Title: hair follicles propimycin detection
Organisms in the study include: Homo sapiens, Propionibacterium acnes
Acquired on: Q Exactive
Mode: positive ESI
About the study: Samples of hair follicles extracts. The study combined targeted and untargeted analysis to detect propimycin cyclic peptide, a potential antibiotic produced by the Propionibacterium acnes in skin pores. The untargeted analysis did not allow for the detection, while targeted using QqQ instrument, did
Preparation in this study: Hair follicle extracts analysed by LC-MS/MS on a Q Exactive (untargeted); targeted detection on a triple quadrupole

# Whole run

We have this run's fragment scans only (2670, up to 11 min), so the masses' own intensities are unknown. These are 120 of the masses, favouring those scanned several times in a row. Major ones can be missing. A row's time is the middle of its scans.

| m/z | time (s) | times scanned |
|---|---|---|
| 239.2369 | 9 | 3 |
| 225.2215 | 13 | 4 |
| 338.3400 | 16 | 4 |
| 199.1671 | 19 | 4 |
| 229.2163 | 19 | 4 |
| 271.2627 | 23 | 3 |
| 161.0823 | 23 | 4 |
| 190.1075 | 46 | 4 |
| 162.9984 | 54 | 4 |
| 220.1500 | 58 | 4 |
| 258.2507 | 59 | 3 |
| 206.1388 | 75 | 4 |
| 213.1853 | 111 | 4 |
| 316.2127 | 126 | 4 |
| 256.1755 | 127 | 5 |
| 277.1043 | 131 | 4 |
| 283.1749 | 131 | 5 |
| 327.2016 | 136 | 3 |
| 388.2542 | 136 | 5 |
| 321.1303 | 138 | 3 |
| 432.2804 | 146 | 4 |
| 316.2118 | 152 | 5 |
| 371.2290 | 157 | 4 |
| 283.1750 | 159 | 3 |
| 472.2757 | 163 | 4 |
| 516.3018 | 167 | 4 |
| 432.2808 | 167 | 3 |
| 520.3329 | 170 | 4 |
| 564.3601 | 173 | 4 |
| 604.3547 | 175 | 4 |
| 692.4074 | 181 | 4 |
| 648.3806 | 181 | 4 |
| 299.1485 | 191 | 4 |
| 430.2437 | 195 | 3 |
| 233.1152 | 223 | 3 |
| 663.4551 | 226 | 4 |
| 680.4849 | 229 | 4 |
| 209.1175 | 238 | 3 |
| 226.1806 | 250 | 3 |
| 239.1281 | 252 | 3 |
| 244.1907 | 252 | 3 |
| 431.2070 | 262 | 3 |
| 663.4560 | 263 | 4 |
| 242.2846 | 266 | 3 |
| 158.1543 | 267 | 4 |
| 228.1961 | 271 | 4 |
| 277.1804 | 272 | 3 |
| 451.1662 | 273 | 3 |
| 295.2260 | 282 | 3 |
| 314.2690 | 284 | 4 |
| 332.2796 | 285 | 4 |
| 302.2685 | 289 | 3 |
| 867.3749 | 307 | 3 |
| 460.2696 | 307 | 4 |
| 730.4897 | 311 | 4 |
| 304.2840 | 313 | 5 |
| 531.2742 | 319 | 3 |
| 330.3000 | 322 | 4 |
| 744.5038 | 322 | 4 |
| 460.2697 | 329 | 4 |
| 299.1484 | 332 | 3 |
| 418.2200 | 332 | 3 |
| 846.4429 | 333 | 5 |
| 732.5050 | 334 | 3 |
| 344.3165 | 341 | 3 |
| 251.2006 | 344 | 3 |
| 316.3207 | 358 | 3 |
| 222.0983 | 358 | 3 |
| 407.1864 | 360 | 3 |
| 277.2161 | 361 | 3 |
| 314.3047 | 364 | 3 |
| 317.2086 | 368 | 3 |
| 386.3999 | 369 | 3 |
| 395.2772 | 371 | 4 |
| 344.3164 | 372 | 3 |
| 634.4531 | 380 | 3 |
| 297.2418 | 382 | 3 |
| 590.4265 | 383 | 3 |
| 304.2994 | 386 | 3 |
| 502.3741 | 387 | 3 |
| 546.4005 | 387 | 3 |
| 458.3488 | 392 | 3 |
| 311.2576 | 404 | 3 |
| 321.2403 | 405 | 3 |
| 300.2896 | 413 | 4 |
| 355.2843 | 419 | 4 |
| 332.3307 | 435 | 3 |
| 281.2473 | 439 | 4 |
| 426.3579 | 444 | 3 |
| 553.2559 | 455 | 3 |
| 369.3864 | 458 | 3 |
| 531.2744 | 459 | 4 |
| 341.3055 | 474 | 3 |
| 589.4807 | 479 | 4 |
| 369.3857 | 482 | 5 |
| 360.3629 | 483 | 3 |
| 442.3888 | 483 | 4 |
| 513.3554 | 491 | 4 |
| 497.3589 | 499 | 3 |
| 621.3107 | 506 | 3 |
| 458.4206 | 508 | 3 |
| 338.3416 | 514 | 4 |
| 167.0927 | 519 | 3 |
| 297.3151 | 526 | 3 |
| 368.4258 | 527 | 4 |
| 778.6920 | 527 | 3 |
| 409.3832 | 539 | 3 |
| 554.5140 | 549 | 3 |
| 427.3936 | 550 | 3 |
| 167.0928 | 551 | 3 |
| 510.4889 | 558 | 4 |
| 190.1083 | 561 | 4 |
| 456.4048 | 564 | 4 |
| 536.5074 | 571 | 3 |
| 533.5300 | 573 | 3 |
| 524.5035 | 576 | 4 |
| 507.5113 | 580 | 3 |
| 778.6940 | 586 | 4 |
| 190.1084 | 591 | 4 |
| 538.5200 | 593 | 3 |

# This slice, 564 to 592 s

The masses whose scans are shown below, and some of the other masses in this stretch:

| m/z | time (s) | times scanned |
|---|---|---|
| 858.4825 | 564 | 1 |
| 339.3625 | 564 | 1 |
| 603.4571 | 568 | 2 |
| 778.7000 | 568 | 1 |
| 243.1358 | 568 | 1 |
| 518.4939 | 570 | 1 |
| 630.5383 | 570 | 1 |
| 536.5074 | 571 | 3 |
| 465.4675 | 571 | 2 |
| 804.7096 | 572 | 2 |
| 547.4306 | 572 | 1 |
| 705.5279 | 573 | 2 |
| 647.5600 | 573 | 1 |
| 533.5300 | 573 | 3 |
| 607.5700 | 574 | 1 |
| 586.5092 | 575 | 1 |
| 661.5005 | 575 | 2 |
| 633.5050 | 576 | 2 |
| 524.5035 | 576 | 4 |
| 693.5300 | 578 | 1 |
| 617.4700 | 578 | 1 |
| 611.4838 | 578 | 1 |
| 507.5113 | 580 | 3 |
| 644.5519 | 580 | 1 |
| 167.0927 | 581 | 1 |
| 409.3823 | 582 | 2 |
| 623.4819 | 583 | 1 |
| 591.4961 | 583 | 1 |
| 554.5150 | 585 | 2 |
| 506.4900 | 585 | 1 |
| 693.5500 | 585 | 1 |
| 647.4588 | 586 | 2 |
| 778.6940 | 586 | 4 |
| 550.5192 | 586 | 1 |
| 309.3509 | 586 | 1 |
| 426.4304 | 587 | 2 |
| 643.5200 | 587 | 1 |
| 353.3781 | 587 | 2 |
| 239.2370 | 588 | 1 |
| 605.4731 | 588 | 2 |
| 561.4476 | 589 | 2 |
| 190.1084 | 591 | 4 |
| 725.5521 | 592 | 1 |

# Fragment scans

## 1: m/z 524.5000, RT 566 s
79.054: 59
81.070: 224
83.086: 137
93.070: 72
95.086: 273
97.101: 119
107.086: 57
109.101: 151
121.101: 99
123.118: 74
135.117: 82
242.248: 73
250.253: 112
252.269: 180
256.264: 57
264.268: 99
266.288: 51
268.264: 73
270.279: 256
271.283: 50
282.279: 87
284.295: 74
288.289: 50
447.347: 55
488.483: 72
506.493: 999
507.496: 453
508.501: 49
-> Likely the lipid Cer 33:1;O2 (C33H65NO3, [M+H]+). This scan alone may not settle the call.
Peak assignments: 506.493 C33H64NO2+ (H2O lost); 488.483 C33H62NO+ (2 H2O lost); 288.289 C17H38NO2+; 284.295 C18H38NO+; 282.279 C18H36NO+; 270.279 C17H36NO+; 268.264 C17H34NO+; 264.268 C18H34N+; 256.264 C16H34NO+; 252.269 C17H34N+; 250.253 C17H32N+; 242.248 C15H32NO+; 109.101 C8H13+; 107.086 C8H11+; 97.101 C7H13+; 95.086 C7H11+; 93.070 C7H9+; 83.086 C6H11+; 81.070 C6H9+; 79.054 C6H7+

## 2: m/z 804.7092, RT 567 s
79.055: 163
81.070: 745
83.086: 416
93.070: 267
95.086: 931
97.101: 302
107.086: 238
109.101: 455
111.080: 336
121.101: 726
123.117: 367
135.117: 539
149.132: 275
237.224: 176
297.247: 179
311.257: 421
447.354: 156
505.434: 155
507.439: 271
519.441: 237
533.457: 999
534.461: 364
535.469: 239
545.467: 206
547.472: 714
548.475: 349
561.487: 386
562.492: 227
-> Composition C50H94NO6+; not identified further. Class: Glycerolipids.
Peak assignments: 561.487 C36H65O4+; 547.472 C35H63O4+; 535.469 C34H63O4+; 533.457 C34H61O4+; 519.441 C33H59O4+; 507.439 C32H59O4+; 311.257 C19H35O3+; 149.132 C11H17+; 111.080 C7H11O+; 109.101 C8H13+; 107.086 C8H11+; 97.101 C7H13+; 95.086 C7H11+; 93.070 C7H9+; 83.086 C6H11+; 81.070 C6H9+; 79.055 C6H7+

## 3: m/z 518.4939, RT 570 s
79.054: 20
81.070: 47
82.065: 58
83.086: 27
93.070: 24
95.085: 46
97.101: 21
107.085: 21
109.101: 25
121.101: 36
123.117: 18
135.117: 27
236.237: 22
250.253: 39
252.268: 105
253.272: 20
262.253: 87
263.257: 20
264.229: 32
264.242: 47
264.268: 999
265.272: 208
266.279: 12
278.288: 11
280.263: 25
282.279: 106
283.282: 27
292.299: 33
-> Fragments are those of a ceramide. Mass fits Cer 18:1;O2/16:1, C34H65NO3, as [M+H-H2O]+.
Peak assignments: 282.279 C18H36NO+; 264.268 C18H34N+; 262.253 C18H32N+; 252.268 C17H34N+; 95.085 C7H11+; 82.065 C5H8N+; 81.070 C6H9+

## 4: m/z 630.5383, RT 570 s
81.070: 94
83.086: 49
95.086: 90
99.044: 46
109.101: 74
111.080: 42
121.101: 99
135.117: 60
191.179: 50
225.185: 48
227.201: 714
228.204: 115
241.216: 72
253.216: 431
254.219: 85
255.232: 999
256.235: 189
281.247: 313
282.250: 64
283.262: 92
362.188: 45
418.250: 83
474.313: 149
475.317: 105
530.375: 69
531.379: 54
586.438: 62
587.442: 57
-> Low-mass fragments fit 109.101 C8H13+, 95.086 C7H11+, 81.070 C6H9+.

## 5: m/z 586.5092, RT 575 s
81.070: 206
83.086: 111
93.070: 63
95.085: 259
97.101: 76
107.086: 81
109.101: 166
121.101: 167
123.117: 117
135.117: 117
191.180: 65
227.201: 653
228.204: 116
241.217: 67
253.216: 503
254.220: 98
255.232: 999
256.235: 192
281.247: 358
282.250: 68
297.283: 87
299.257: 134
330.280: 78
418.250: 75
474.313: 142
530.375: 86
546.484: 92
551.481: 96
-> Low-mass fragments fit 109.101 C8H13+, 107.086 C8H11+, 97.101 C7H13+, 95.085 C7H11+, 93.070 C7H9+, 83.086 C6H11+, 81.070 C6H9+.

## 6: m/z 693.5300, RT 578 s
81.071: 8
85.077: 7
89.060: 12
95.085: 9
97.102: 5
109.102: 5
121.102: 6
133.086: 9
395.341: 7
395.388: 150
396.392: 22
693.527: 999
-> Low-mass fragments fit 95.085 C7H11+, 89.060 C4H9O2+, 81.071 C6H9+.

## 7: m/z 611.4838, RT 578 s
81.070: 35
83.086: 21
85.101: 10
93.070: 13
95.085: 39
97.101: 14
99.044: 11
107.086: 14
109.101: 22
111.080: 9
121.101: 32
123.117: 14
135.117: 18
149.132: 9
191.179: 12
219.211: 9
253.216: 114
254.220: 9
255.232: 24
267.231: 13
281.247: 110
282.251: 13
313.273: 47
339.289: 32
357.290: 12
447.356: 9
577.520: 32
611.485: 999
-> Low-mass fragments fit 149.132 C11H17+, 109.101 C8H13+, 107.086 C8H11+, 97.101 C7H13+, 95.085 C7H11+, 93.070 C7H9+, 85.101 C6H13+, 83.086 C6H11+, 81.070 C6H9+.

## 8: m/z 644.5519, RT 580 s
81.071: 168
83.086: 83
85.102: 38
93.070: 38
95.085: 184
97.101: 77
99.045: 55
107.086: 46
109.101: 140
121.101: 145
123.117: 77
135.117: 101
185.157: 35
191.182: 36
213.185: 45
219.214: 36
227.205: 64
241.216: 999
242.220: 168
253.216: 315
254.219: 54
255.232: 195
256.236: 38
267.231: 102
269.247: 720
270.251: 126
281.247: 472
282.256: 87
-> Low-mass fragments fit 109.101 C8H13+, 97.101 C7H13+, 95.085 C7H11+, 83.086 C6H11+, 81.071 C6H9+.

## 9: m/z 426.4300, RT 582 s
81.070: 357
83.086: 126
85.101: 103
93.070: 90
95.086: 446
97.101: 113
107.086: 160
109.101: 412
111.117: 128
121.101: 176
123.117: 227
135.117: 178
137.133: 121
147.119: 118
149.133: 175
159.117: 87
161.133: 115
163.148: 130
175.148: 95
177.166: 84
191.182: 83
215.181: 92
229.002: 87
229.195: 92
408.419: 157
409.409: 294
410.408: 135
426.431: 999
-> Composition C27H56NO2+; not identified further.
Peak assignments: 426.431 C27H56NO2+ (precursor); 408.419 C27H54NO+ (H2O lost); 175.148 C13H19+; 163.148 C12H19+; 161.133 C12H17+; 149.133 C11H17+; 137.133 C10H17+; 111.117 C8H15+; 109.101 C8H13+; 107.086 C8H11+; 97.101 C7H13+; 95.086 C7H11+; 93.070 C7H9+; 85.101 C6H13+; 83.086 C6H11+; 81.070 C6H9+

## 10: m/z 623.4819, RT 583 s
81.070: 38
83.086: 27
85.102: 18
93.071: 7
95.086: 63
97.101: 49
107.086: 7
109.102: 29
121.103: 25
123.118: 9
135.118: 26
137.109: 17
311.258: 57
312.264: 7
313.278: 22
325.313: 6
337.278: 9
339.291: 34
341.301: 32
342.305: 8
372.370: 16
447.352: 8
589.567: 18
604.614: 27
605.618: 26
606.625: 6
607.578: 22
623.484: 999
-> Low-mass fragments fit 107.086 C8H11+, 97.101 C7H13+, 95.086 C7H11+, 93.071 C7H9+, 85.102 C6H13+, 83.086 C6H11+, 81.070 C6H9+.

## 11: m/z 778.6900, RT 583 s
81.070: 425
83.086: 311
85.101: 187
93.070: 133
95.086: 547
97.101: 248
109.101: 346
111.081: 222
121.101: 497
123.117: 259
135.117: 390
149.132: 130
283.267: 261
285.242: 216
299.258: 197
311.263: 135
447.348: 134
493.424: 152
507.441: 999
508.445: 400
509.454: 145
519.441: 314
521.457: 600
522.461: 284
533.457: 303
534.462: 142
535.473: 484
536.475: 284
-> triacylglycerol; TG 45:2; C48H88O6; [M+NH4]+.
Peak assignments: 535.473 C34H63O4+; 533.457 C34H61O4+; 521.457 C33H61O4+; 519.441 C33H59O4+; 509.454 C32H61O4+; 507.441 C32H59O4+; 493.424 C31H57O4+; 299.258 C18H35O3+; 285.242 C17H33O3+; 149.132 C11H17+; 111.081 C7H11O+; 109.101 C8H13+; 97.101 C7H13+; 95.086 C7H11+; 93.070 C7H9+; 85.101 C6H13+; 83.086 C6H11+; 81.070 C6H9+

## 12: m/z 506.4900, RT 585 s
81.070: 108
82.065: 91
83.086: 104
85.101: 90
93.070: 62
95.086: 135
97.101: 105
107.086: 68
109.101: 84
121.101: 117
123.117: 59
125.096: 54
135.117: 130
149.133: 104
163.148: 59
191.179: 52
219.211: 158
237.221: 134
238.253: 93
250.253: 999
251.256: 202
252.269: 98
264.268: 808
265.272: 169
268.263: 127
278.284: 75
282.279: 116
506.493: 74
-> Level 3: Cer 33:1;O2 | C33H65NO3 | [M+H-H2O]+.
Peak assignments: 506.493 C33H64NO2+ (precursor); 282.279 C18H36NO+; 278.284 C19H36N+; 268.263 C17H34NO+; 264.268 C18H34N+; 252.269 C17H34N+; 250.253 C17H32N+; 238.253 C16H32N+; 237.221 C16H29O+; 219.211 C16H27+; 191.179 C14H23+; 163.148 C12H19+; 149.133 C11H17+; 125.096 C8H13O+; 109.101 C8H13+; 107.086 C8H11+; 97.101 C7H13+; 95.086 C7H11+; 93.070 C7H9+; 85.101 C6H13+; 83.086 C6H11+; 82.065 C5H8N+; 81.070 C6H9+

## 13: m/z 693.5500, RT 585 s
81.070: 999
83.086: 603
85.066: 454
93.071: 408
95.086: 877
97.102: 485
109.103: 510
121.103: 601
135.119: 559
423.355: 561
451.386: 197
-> Low-mass fragments fit 95.086 C7H11+, 93.071 C7H9+, 85.066 C5H9O+, 83.086 C6H11+, 81.070 C6H9+.

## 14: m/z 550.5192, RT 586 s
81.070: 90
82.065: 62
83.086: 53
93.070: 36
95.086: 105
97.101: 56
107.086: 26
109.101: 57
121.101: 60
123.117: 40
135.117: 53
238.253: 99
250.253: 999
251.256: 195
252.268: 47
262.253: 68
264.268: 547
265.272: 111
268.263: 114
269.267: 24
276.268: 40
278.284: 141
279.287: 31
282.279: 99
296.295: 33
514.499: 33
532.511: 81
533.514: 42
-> Cer 35:2;O2, C35H67NO3, [M+H]+; ceramide by its class-specific fragments.
Peak assignments: 532.511 C35H66NO2+ (H2O lost); 282.279 C18H36NO+; 278.284 C19H36N+; 268.263 C17H34NO+; 264.268 C18H34N+; 262.253 C18H32N+; 252.268 C17H34N+; 250.253 C17H32N+; 238.253 C16H32N+; 109.101 C8H13+; 97.101 C7H13+; 95.086 C7H11+; 83.086 C6H11+; 82.065 C5H8N+; 81.070 C6H9+

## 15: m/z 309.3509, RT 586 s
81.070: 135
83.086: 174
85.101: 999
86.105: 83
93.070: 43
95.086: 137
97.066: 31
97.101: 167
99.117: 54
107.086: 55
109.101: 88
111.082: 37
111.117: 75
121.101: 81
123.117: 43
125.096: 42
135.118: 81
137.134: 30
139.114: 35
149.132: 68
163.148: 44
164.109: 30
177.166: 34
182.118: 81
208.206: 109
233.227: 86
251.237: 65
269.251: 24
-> Ranked ion formulas (unconfirmed): C22H45+ 0.33. Low-mass fragments fit 111.117 C8H15+, 109.101 C8H13+, 107.086 C8H11+, 99.117 C7H15+, 97.101 C7H13+, 95.086 C7H11+, 85.101 C6H13+, 83.086 C6H11+, 81.070 C6H9+.

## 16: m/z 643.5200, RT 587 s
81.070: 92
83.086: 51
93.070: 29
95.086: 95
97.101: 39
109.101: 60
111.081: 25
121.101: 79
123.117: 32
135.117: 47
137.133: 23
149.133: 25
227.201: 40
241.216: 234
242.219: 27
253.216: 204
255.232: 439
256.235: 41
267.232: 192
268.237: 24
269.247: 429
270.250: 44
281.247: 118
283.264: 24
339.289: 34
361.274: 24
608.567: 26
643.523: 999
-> Ranked ion formulas (unconfirmed): C43H67N2O2+ 0.13. Low-mass fragments fit 149.133 C11H17+, 137.133 C10H17+, 111.081 C7H11O+, 109.101 C8H13+, 97.101 C7H13+, 95.086 C7H11+, 93.070 C7H9+, 83.086 C6H11+, 81.070 C6H9+.

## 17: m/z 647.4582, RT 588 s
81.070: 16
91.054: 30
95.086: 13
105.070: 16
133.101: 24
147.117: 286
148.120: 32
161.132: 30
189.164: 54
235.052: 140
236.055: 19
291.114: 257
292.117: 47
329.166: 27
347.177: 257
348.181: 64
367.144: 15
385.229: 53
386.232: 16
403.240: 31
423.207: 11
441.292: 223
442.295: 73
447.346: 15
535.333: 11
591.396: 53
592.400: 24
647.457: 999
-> [M+H]+ of C42H63O3P; best candidate, uncertain: Irgafos 168, CC(C)(C)c1ccc(OP(Oc2ccc(C(C)(C)C)cc2C(C)(C)C)Oc2ccc(C(C)(C)C)cc2C(C)(C)C)c(C(C)(C)C)c1. Class: Benzene and substituted derivatives.
Peak assignments: 647.457 C42H64O3P+ (precursor); 591.396 C38H56O3P+ (C4H8 lost); 403.240 C24H36O3P+; 367.144 C22H24O3P+; 347.177 C20H28O3P+; 291.114 C16H20O3P+; 235.052 C12H12O3P+; 189.164 C14H21+; 161.132 C12H17+; 147.117 C11H15+; 133.101 C10H13+; 105.070 C8H9+; 95.086 C7H11+; 91.054 C7H7+; 81.070 C6H9+
Possible structures for C42H63O3P [M+H]+ (probability): 0.60 Irgafos 168, CC(C)(C)c1ccc(OP(Oc2ccc(C(C)(C)C)cc2C(C)(C)C)Oc2ccc(C(C)(C)C)cc2C(C)(C)C)c(C(C)(C)C)c1; 0.04 tris(3,5-ditert-butylphenyl) phosphite, CC(C)(C)c1cc(OP(Oc2cc(C(C)(C)C)cc(C(C)(C)C)c2)Oc2cc(C(C)(C)C)cc(C(C)(C)C)c2)cc(C(C)(C)C)c1; 0.36 something else

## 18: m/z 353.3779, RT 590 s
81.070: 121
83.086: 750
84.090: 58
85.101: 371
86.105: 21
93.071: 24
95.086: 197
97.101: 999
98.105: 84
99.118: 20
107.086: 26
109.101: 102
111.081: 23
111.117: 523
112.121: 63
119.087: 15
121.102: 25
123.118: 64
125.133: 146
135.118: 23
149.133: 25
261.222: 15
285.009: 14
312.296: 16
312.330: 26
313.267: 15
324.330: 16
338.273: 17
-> Ion C24H49O+, likely [M+H]+ of C24H48O; structure open. Class: Fatty Acyls.
Peak assignments: 125.133 C9H17+; 111.117 C8H15+; 109.101 C8H13+; 97.101 C7H13+; 95.086 C7H11+; 85.101 C6H13+; 83.086 C6H11+; 81.070 C6H9+

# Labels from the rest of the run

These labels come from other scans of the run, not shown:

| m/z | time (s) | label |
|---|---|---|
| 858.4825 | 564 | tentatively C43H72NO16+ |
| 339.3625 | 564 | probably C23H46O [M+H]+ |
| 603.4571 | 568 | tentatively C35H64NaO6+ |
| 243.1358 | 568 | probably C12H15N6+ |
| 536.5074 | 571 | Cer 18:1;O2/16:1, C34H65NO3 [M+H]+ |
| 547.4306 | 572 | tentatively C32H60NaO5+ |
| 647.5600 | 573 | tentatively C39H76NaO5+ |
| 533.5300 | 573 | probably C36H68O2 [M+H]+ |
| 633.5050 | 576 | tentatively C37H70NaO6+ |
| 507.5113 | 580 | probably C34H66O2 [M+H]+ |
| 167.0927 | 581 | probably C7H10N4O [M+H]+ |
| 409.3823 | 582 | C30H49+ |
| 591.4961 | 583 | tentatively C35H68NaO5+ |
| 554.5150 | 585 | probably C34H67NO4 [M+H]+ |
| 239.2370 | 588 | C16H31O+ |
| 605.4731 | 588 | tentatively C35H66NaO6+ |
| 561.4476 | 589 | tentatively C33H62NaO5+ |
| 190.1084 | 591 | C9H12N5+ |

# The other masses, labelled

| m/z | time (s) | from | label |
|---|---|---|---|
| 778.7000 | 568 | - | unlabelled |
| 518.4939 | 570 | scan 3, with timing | probably [M+H-H2O]+ of the molecule that gives 536.5074 (Cer 18:1;O2/16:1) |
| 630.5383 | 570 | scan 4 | unlabelled |
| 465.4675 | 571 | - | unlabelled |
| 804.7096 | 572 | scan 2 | C50H94NO6+ |
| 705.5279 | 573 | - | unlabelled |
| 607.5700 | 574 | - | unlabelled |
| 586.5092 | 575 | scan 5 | unlabelled |
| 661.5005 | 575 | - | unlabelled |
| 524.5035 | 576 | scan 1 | likely Cer 33:1;O2, C33H65NO3 [M+H]+ |
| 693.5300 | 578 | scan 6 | unlabelled |
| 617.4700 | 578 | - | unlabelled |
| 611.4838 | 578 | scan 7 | unlabelled |
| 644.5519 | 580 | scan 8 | unlabelled |
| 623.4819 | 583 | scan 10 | unlabelled |
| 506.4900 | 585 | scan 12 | Cer 33:1;O2, C33H65NO3 [M+H-H2O]+ |
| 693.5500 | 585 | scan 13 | unlabelled |
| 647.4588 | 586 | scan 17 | tentatively Irgafos 168, C42H63O3P [M+H]+, usually a lab contaminant |
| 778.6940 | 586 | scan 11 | TG 45:2, C48H88O6 [M+NH4]+ |
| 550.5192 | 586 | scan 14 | Cer 35:2;O2, C35H67NO3 [M+H]+ |
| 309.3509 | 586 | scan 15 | unlabelled |
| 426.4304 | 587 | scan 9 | C27H56NO2+ |
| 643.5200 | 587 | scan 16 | unlabelled |
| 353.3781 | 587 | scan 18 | probably C24H48O [M+H]+ |
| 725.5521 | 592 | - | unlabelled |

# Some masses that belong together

- At 571 s, 2 masses probably come from one molecule, Cer 18:1;O2/16:1 (C34H65NO3): 536.5074 [M+H]+ and 518.4939 [M+H-H2O]+.